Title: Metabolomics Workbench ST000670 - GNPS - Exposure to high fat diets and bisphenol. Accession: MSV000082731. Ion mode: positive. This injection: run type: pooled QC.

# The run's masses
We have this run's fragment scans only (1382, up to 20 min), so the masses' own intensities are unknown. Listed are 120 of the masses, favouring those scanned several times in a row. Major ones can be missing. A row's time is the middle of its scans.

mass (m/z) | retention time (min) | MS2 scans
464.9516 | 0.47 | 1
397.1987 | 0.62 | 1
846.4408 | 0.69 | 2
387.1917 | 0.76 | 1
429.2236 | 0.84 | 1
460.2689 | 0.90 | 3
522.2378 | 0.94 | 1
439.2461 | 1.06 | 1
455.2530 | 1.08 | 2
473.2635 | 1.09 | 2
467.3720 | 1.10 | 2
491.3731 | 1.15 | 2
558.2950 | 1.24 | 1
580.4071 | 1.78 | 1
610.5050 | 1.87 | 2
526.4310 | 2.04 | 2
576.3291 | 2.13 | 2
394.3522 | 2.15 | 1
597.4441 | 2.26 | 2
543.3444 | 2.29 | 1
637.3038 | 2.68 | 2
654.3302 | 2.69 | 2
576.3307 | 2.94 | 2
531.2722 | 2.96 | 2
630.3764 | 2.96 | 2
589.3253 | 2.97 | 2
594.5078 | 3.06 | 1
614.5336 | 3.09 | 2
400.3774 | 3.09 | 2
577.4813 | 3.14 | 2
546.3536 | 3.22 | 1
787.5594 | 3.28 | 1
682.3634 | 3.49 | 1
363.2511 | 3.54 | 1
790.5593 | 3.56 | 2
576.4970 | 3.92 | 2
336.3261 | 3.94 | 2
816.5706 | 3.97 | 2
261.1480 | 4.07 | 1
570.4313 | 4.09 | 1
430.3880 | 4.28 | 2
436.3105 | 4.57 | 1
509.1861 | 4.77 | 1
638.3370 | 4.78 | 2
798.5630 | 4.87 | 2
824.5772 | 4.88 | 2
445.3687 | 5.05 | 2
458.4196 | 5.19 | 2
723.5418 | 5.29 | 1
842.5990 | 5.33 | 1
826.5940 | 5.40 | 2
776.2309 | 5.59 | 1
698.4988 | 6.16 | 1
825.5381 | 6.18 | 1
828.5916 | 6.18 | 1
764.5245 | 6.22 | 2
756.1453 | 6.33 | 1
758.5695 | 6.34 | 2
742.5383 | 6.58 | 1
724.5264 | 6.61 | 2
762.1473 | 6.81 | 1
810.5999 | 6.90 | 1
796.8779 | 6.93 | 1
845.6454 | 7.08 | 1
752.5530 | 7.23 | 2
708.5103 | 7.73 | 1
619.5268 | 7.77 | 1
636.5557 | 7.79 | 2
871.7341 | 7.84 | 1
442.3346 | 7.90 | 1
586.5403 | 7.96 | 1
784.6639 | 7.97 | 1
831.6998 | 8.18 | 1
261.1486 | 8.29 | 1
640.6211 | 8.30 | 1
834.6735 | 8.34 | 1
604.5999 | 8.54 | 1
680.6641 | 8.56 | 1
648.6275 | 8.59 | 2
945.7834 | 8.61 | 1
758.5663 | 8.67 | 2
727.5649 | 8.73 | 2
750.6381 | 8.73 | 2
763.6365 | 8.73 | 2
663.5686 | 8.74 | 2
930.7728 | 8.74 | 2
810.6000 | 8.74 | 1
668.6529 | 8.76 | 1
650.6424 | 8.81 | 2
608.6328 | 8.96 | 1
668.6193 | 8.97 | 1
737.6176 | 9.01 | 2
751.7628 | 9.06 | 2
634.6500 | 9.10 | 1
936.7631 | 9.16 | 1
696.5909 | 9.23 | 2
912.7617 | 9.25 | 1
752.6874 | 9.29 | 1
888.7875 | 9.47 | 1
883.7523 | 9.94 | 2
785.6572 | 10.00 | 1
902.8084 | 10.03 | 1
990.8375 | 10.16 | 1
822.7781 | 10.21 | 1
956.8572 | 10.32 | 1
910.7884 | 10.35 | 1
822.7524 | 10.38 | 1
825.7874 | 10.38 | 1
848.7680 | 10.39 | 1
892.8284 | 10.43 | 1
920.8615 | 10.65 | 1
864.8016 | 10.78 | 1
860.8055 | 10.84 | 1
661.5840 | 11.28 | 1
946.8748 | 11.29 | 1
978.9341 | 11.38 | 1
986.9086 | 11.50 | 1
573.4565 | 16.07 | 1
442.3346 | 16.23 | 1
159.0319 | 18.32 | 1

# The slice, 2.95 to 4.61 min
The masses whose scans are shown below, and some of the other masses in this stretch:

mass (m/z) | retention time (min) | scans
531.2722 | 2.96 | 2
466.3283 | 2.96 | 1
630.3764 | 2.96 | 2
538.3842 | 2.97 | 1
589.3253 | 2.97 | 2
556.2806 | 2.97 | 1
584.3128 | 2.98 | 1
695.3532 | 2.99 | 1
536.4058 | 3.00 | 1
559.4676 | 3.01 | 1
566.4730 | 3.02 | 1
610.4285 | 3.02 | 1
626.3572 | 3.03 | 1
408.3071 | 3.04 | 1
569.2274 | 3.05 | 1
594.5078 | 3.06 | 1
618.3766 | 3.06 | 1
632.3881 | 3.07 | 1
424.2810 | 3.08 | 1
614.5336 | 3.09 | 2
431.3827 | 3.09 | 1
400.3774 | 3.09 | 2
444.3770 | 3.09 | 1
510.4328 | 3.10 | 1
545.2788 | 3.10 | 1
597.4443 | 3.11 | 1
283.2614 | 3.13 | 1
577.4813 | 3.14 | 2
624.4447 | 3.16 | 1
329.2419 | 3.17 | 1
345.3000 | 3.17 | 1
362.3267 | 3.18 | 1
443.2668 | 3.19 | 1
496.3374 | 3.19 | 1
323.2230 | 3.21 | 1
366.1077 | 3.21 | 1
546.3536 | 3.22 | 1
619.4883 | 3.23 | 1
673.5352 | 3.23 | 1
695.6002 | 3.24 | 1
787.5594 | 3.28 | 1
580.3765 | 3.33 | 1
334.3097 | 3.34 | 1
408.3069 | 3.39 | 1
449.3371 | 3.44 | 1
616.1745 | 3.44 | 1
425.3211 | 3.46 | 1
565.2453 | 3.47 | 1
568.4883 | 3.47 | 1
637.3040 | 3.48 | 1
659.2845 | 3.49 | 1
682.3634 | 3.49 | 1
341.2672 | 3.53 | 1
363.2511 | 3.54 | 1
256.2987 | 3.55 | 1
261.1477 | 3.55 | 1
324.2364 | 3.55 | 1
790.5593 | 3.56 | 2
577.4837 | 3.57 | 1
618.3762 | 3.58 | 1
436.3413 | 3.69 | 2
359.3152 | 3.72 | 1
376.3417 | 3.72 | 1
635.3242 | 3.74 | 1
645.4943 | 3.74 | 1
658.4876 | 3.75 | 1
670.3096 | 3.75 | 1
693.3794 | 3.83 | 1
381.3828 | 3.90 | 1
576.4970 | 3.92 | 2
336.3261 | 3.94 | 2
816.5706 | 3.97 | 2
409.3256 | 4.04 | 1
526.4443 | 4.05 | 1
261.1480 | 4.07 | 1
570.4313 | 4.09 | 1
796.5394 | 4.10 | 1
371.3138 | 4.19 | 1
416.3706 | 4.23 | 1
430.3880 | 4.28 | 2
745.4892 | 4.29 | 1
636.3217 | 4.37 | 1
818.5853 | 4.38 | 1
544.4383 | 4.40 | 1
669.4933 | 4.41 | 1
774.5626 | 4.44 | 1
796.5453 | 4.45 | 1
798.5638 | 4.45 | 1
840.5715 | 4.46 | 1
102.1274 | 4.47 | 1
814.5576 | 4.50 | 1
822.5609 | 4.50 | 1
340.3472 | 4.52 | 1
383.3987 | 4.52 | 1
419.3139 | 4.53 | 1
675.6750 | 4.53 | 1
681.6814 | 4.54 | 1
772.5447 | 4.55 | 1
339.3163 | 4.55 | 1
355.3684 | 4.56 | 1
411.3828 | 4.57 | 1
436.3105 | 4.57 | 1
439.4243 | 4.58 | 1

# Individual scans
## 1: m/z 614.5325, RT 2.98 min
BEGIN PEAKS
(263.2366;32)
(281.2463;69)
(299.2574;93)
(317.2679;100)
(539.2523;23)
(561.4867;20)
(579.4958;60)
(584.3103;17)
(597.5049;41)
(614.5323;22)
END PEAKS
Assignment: Composition C36H72NO6+; not identified further.
Peak assignments:
- 263.2366 = C18H31O+
- 281.2463 = C18H33O2+
- 299.2574 = C18H35O3+
- 317.2679 = C18H37O4+
- 561.4867 = C36H65O4+ (loss of 2 H2O + NH3)
- 579.4958 = C36H67O5+ (loss of H2O + NH3)
- 614.5323 = C36H72NO6+ (precursor)

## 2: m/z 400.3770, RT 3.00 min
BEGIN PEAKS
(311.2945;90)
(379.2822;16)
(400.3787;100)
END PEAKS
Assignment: Composition C24H50NO3+; not identified further.
Peak assignments:
- 311.2945 = C20H39O2+ (loss of C4H11NO)
- 400.3787 = C24H50NO3+ (precursor)

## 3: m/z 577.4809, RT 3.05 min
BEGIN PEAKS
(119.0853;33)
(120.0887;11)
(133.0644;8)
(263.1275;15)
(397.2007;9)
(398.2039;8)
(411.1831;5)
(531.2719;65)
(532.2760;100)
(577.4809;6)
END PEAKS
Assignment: Ion formula probably C36H65O5+. A better scan would help confirm this. Some main peaks are unassigned, so the spectrum may be mixed.

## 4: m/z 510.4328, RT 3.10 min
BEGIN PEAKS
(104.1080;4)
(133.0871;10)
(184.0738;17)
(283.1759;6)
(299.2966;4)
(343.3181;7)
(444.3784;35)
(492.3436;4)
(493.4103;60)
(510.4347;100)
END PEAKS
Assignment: Ion C27H60NO7+, likely [M+NH4]+ of C27H56O7; structure open. Class: Organooxygen compounds.
Possible structures for C27H56O7 [M+NH4]+ (probability):
- CCCCCCCCCCCCCCCOCCOCCOCCOCCOCCOCCO: 0.51
- not listed: 0.49
Peak assignments:
- 283.1759 = C12H27O7+
- 493.4103 = C27H57O7+ (loss of NH3)
- 510.4347 = C27H60NO7+ (precursor)

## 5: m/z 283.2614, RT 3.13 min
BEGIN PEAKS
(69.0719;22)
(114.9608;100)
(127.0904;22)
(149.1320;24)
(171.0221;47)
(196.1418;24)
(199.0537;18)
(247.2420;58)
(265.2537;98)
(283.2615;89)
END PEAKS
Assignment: Losses from the precursor: 2 H2O to 247.2420.

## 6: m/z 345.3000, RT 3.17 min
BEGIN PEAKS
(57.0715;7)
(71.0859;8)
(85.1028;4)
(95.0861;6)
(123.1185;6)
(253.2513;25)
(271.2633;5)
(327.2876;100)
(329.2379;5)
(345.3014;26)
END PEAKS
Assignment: Likely the lipid MG 17:0 (C20H40O4, [M+H]+).
Peak assignments:
- 71.0859 = C5H11+
- 95.0861 = C7H11+
- 253.2513 = C17H33O+ (loss of C3H8O3)
- 271.2633 = C17H35O2+ (loss of C3H6O2)
- 327.2876 = C20H39O3+ (loss of H2O)
- 345.3014 = C20H41O4+ (precursor)

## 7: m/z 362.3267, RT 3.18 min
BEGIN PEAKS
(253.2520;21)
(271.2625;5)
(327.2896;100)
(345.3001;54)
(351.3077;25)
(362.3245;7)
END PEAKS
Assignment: Appears at about the same time as scan 6, and together they fit one molecule, C20H40O4, as [M+H]+ there and [M+NH4]+ here. Likely the lipid MG 17:0 (C20H40O4, [M+NH4]+).
Peak assignments:
- 253.2520 = C17H33O+
- 271.2625 = C17H35O2+ (loss of C3H9NO2)
- 327.2896 = C20H39O3+ (loss of H2O + NH3)
- 345.3001 = C20H41O4+ (loss of NH3)
- 362.3245 = C20H44NO4+ (precursor)

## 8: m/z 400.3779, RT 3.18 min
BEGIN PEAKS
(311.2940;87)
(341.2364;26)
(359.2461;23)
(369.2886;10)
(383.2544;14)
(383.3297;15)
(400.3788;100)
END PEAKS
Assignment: Composition C24H50NO3+; not identified further.

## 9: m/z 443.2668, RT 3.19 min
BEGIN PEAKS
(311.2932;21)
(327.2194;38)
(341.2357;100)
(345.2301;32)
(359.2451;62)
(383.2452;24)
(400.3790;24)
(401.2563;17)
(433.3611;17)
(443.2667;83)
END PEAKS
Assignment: Ion formula probably C25H41NaO3P+. Possibly formed in the source.

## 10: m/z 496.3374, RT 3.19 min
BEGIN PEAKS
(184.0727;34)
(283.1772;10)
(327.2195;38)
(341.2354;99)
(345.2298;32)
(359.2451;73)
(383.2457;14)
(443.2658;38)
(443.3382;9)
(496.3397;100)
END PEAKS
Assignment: Ion formula probably C24H51NO7P+. A better scan would help confirm this.

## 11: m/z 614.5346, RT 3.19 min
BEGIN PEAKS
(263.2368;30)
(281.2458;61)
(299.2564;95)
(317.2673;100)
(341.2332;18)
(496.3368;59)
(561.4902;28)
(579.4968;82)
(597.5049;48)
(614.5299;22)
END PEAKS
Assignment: Composition C36H72NO6+; not identified further.
Peak assignments:
- 263.2368 = C18H31O+
- 281.2458 = C18H33O2+
- 299.2564 = C18H35O3+
- 317.2673 = C18H37O4+
- 561.4902 = C36H65O4+ (loss of 2 H2O + NH3)
- 579.4968 = C36H67O5+ (loss of H2O + NH3)
- 614.5299 = C36H72NO6+ (precursor)

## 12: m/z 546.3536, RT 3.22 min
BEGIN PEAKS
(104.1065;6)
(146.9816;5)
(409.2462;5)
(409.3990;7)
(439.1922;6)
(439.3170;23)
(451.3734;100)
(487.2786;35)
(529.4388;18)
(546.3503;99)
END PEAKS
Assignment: Ion C26H54NNaO7P+, likely [M+Na]+ of C26H54NO7P; structure open. Class: Glycerophospholipids.
Peak assignments:
- 104.1065 = C5H14NO+
- 146.9816 = C2H5NaO4P+
- 439.3170 = C22H48O6P+
- 451.3734 = C26H52NaO4+ (loss of H2NO3P)
- 487.2786 = C23H45NaO7P+ (loss of C3H9N)
- 546.3503 = C26H54NNaO7P+ (precursor)

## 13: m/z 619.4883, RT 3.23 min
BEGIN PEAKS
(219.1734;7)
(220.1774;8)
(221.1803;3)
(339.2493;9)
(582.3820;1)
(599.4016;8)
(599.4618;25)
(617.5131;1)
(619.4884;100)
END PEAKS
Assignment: Composition C36H68NaO6+; not identified further. This ion alone may not settle the call.

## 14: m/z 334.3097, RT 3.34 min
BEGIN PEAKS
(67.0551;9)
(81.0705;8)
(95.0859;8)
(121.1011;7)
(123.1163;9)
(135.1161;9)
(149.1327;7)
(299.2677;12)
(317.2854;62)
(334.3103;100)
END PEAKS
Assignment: Composition C22H40NO+; not identified further.
Peak assignments:
- 67.0551 = C5H7+
- 81.0705 = C6H9+
- 95.0859 = C7H11+
- 121.1011 = C9H13+
- 123.1163 = C9H15+
- 135.1161 = C10H15+
- 149.1327 = C11H17+
- 317.2854 = C22H37O+ (loss of NH3)
- 334.3103 = C22H40NO+ (precursor)

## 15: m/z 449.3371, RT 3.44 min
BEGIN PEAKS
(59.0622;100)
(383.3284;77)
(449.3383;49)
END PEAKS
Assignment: Composition C26H45N2O4+; not identified further. This ion alone may not settle the call.

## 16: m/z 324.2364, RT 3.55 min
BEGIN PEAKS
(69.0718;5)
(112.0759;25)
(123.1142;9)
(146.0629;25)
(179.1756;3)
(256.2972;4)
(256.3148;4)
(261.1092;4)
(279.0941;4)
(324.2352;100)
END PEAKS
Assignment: Low-mass fragments fit 112.0759 C6H10NO+.

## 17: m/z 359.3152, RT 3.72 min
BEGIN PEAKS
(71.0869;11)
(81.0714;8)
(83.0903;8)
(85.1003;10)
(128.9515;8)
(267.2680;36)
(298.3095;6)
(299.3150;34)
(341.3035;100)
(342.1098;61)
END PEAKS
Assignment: A weak lead: MG 18:0, C21H42O4, [M+H]+.
Peak assignments:
- 85.1003 = C6H13+
- 267.2680 = C18H35O+ (loss of C3H8O3)
- 341.3035 = C21H41O3+ (loss of H2O)

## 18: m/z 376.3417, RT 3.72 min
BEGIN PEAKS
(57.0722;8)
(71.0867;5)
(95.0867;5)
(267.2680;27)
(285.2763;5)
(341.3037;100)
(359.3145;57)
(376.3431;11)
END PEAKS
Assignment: Appears at about the same time as scan 17, and the two masses fit one molecule, C21H42O4, as [M+H]+ there and [M+NH4]+ here. That would make the ion C21H46NO4+.
Peak assignments:
- 267.2680 = C18H35O+
- 341.3037 = C21H41O3+ (loss of H2O + NH3)
- 359.3145 = C21H43O4+ (loss of NH3)
- 376.3431 = C21H46NO4+ (precursor)

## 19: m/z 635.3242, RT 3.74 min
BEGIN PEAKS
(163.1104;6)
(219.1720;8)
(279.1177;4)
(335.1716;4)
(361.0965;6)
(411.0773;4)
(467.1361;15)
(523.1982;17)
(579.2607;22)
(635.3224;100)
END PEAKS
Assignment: Losses from the precursor: C4H8 to 579.2607.

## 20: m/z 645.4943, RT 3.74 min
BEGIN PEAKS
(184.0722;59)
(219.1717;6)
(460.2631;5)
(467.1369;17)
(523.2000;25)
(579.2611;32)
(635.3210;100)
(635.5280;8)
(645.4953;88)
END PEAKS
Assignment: Lipid: SM 30:2;O2 (C35H69N2O6P, [M+H]+).
Peak assignments:
- 184.0722 = C5H15NO4P+
- 645.4953 = C35H70N2O6P+ (precursor)

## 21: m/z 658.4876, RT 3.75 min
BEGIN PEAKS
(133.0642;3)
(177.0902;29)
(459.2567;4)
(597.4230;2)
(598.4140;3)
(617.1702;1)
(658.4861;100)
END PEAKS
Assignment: Candidate ion formulas, none certain: C36H68NO9+ 0.37.

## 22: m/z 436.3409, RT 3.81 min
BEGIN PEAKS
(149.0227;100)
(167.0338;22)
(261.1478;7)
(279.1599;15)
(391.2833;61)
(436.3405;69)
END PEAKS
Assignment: Ion C26H46NO4+, likely [M+NH4]+ of C26H42O4; structure open.
Peak assignments:
- 149.0227 = C8H5O3+
- 167.0338 = C8H7O4+
- 279.1599 = C16H23O4+
- 391.2833 = C24H39O4+ (loss of C2H7N)
- 436.3405 = C26H46NO4+ (precursor)

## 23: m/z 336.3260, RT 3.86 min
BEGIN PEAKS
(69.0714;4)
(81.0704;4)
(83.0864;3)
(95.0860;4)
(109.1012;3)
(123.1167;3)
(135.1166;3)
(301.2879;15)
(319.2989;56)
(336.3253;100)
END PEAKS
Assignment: Composition C22H42NO+; not identified further.
Peak assignments:
- 81.0704 = C6H9+
- 83.0864 = C6H11+
- 95.0860 = C7H11+
- 109.1012 = C8H13+
- 123.1167 = C9H15+
- 135.1166 = C10H15+
- 301.2879 = C22H37+ (loss of H2O + NH3)
- 319.2989 = C22H39O+ (loss of NH3)
- 336.3253 = C22H42NO+ (precursor)

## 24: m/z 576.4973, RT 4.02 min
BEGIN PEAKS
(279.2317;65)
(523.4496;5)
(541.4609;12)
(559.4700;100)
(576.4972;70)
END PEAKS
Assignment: Ion C36H66NO4+, likely [M+NH4]+ of C36H62O4; structure open.
Peak assignments:
- 279.2317 = C18H31O2+
- 523.4496 = C36H59O2+ (loss of 2 H2O + NH3)
- 541.4609 = C36H61O3+ (loss of H2O + NH3)
- 559.4700 = C36H63O4+ (loss of NH3)
- 576.4972 = C36H66NO4+ (precursor)

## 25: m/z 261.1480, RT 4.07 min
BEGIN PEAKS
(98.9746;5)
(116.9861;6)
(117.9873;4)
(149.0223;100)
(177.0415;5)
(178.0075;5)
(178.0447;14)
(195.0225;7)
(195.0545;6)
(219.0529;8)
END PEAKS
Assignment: Composition C16H21O3+; not identified further. This ion alone may not settle the call.
Peak assignments:
- 149.0223 = C8H5O3+

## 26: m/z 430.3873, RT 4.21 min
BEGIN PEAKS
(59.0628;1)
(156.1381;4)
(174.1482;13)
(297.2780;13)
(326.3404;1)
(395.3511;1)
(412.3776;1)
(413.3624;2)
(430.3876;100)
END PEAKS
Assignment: Composition C25H52NO4+; not identified further.
Peak assignments:
- 156.1381 = C9H18NO+
- 174.1482 = C9H20NO2+
- 297.2780 = C19H37O2+
- 326.3404 = C21H44NO+
- 395.3511 = C25H47O3+ (loss of H2O + NH3)
- 412.3776 = C25H50NO3+ (loss of H2O)
- 413.3624 = C25H49O4+ (loss of NH3)
- 430.3876 = C25H52NO4+ (precursor)

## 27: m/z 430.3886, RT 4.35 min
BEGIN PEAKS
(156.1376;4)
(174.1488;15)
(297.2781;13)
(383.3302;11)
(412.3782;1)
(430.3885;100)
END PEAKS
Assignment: Ion C25H52NO4+, likely [M+H]+ of C25H51NO4; structure open.
Possible structures for C25H51NO4 [M+H]+ (probability):
- CCCCCCCCCCCCCCCC(=O)OC(C)CN(CC(C)O)CC(C)O (in silico): 0.17
- not listed: 0.83
Peak assignments:
- 156.1376 = C9H18NO+
- 174.1488 = C9H20NO2+
- 297.2781 = C19H37O2+
- 412.3782 = C25H50NO3+ (loss of H2O)
- 430.3885 = C25H52NO4+ (precursor)

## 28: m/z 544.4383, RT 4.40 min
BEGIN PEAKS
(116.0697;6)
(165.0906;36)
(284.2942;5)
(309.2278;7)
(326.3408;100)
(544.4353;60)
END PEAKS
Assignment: Low-mass fragments fit 116.0697 C5H10NO2+. Candidate ion formulas, none certain: C31H62NO4S+ 0.30.

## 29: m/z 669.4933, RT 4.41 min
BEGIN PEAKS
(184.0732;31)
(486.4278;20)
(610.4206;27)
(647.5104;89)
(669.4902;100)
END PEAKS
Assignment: Composition C35H71N2NaO6P+; not identified further.

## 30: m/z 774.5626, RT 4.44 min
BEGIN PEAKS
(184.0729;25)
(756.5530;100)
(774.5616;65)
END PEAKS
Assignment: Likely the lipid PC 34:2;O (C42H80NO9P, [M+H]+).
Peak assignments:
- 184.0729 = C5H15NO4P+
- 756.5530 = C42H79NO8P+ (loss of H2O)
- 774.5616 = C42H81NO9P+ (precursor)

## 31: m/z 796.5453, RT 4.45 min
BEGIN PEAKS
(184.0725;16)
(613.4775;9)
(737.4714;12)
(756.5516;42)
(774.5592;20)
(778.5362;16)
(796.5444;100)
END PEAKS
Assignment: Elutes with scan 30, and the two masses fit one molecule, C42H80NO9P, as [M+H]+ there and [M+Na]+ here. Going by this scan only: Ion formula probably C44H79NO9P+. A better scan would help confirm this.
Peak assignments:
- 184.0725 = C5H15NO4P+
- 737.4714 = C41H70O9P+ (loss of C3H9N)
- 778.5362 = C44H77NO8P+ (loss of H2O)
- 796.5444 = C44H79NO9P+ (precursor)

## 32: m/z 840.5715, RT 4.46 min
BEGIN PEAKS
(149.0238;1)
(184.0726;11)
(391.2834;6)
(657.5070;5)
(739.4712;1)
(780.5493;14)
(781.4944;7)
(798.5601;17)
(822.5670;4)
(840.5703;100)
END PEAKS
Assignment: Losses from the precursor: C2H2O to 798.5601, C2H4O2 to 780.5493.

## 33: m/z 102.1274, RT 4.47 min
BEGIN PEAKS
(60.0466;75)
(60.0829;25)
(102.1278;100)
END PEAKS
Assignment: Ion formula probably C6H16N+.

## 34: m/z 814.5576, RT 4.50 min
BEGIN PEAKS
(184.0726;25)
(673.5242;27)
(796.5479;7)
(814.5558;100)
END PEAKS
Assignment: Ion formula probably C44H81NO10P+.
Peak assignments:
- 184.0726 = C5H15NO4P+
- 796.5479 = C44H79NO9P+ (loss of H2O)
- 814.5558 = C44H81NO10P+ (precursor)

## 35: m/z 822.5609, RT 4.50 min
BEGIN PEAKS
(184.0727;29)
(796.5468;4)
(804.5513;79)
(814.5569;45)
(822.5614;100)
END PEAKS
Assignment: Likely the lipid PC 38:6;O (C46H80NO9P, [M+H]+).
Peak assignments:
- 184.0727 = C5H15NO4P+
- 796.5468 = C44H79NO9P+ (loss of C2H2)
- 804.5513 = C46H79NO8P+ (loss of H2O)
- 822.5614 = C46H81NO9P+ (precursor)

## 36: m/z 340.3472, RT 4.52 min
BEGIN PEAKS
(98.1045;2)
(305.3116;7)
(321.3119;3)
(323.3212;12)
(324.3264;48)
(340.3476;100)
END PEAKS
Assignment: Losses from the precursor: NH3 to 323.3212, H2O + NH3 to 305.3116.

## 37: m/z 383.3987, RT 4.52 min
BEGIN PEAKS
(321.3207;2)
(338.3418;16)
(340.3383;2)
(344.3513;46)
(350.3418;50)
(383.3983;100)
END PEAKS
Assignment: Composition C24H51N2O+; not identified further. A better scan would help confirm this.

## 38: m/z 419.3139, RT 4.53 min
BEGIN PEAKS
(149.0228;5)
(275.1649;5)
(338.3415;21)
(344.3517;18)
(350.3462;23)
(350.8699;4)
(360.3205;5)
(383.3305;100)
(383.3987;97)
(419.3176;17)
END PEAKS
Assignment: Ion formula probably C26H43O4+. A better scan would help confirm this. Some main peaks are unassigned, so the spectrum may be mixed.

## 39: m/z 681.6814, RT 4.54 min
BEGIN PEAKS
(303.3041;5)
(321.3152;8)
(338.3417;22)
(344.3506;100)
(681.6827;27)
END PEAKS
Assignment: Candidate ion formulas, none certain: C43H89N2O3+ 0.37.

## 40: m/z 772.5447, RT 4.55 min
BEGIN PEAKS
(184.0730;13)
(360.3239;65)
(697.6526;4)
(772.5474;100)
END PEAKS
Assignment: A weak lead: PC 34:3;O, C42H78NO9P, [M+H]+. This ion alone may not settle the call.
Peak assignments:
- 184.0730 = C5H15NO4P+
- 772.5474 = C42H79NO9P+ (precursor)

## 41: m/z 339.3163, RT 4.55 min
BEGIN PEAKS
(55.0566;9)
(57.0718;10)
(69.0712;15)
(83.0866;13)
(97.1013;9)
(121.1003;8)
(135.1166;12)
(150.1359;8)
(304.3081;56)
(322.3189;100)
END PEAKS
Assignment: Low-mass fragments fit 135.1166 C10H15+, 121.1003 C9H13+, 97.1013 C7H13+.

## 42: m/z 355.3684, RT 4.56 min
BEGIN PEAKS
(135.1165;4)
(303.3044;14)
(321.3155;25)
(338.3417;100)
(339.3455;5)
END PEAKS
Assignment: Ion formula probably C22H47N2O+.
Peak assignments:
- 135.1165 = C10H15+
- 338.3417 = C22H44NO+ (loss of NH3)

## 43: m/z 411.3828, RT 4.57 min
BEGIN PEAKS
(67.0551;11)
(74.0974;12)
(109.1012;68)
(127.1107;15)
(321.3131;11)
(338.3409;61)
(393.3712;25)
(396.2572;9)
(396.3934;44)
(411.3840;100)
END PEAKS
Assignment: Composition C26H51O3+; not identified further. A better scan would help confirm this.

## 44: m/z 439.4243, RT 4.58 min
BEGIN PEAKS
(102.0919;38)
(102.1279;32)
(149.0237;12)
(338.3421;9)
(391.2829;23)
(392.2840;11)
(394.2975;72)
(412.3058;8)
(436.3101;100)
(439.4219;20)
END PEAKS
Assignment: Low-mass fragments fit 102.1279 C6H16N+, 102.0919 C5H12NO+.

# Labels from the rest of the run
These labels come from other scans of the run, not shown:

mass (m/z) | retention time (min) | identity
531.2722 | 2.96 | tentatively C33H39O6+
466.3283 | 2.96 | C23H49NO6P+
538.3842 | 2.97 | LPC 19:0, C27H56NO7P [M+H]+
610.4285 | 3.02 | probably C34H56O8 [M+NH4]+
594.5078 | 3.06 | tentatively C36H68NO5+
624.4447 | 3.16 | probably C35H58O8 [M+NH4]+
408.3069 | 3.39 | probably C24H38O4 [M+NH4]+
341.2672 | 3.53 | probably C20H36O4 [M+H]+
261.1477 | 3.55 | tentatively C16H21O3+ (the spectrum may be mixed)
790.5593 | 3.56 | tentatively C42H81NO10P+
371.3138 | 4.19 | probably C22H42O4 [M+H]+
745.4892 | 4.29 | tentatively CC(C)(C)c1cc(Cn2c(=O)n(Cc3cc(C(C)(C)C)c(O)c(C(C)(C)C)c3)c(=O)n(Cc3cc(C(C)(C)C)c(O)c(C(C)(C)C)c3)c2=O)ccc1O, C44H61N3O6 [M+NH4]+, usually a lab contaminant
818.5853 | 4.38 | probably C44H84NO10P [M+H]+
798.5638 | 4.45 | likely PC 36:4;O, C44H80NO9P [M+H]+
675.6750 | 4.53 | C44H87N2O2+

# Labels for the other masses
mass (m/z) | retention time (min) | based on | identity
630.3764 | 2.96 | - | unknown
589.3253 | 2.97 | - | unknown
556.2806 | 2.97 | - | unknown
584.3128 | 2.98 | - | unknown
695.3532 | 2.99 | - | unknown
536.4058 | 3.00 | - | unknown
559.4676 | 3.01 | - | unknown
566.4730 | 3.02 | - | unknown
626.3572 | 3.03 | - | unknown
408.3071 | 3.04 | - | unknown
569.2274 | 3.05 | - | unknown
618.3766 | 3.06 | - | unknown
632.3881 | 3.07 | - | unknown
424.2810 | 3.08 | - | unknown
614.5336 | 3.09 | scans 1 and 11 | C36H72NO6+
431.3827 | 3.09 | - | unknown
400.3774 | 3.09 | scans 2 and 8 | C24H50NO3+
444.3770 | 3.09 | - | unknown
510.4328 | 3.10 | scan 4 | probably C27H56O7 [M+NH4]+
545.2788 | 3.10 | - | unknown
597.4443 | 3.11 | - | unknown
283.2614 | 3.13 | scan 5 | unknown
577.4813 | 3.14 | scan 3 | tentatively C36H65O5+ (the spectrum may be mixed)
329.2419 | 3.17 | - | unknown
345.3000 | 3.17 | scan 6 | likely MG 17:0, C20H40O4 [M+H]+
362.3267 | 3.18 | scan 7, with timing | probably [M+NH4]+ of the molecule that gives 345.3000 (likely MG 17:0)
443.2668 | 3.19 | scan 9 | tentatively C25H41NaO3P+
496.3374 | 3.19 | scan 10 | tentatively C24H51NO7P+
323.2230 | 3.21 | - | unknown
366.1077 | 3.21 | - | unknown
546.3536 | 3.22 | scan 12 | probably C26H54NO7P [M+Na]+
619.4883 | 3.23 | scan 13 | probably C36H68NaO6+
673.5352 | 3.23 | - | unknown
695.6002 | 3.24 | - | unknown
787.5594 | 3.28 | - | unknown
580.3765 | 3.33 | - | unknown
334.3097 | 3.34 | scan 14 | C22H40NO+
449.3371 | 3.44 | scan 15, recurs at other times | probably C26H45N2O4+ (perhaps background, or a peak's tail)
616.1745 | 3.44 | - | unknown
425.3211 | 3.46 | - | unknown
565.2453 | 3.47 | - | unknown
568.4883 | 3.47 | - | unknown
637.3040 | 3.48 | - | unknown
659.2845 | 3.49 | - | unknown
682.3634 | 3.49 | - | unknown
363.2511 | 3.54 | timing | probably [M+Na]+ of the molecule that gives 341.2672 (C20H36O4)
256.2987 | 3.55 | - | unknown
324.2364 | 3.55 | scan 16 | unknown
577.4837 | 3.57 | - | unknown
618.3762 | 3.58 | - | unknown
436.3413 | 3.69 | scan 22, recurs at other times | probably C26H42O4 [M+NH4]+ (perhaps background, or a peak's tail)
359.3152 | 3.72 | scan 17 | tentatively MG 18:0, C21H42O4 [M+H]+
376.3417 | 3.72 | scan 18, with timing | probably [M+NH4]+ of the molecule that gives 359.3152 (tentatively MG 18:0)
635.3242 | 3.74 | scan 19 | unknown
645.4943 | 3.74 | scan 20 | SM 30:2;O2, C35H69N2O6P [M+H]+
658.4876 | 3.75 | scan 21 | unknown
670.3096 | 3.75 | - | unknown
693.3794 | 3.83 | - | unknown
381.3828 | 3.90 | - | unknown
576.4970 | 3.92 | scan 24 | probably C36H62O4 [M+NH4]+
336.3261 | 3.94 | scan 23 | C22H42NO+
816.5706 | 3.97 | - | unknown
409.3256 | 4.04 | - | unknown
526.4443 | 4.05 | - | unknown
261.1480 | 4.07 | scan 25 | probably C16H21O3+
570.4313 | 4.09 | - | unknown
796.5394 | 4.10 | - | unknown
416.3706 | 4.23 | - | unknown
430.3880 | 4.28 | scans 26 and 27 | probably C25H51NO4 [M+H]+
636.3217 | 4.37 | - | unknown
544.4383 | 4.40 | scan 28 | unknown
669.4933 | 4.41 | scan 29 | probably C35H71N2NaO6P+
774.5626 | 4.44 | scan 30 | likely PC 34:2;O, C42H80NO9P [M+H]+
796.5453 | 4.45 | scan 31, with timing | tentatively C44H79NO9P+, though it may just be [M+Na]+ of the molecule that gives 774.5626 (likely PC 34:2;O)
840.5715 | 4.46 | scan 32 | unknown
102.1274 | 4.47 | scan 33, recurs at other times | tentatively C6H16N+ (perhaps background, or a peak's tail)
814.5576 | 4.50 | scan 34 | tentatively C44H81NO10P+
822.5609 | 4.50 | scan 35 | likely PC 38:6;O, C46H80NO9P [M+H]+
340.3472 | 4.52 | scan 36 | unknown
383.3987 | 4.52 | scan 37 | probably C24H51N2O+
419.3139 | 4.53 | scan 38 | tentatively C26H43O4+ (the spectrum may be mixed)
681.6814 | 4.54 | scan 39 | unknown
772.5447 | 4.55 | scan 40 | tentatively PC 34:3;O, C42H78NO9P [M+H]+
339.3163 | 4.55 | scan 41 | unknown
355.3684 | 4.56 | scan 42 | tentatively C22H47N2O+
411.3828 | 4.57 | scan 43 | probably C26H51O3+
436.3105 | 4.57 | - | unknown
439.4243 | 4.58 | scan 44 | unknown

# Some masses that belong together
- At 3.17 min, 2 masses probably come from one molecule, likely MG 17:0 (C20H40O4): 345.3000 [M+H]+ and 362.3267 [M+NH4]+.
- At 3.53 min, 2 masses probably come from one molecule, C20H36O4: 341.2672 [M+H]+ and 363.2511 [M+Na]+.
- At 3.72 min, 2 masses probably come from one molecule, tentatively MG 18:0 (C21H42O4): 359.3152 [M+H]+ and 376.3417 [M+NH4]+.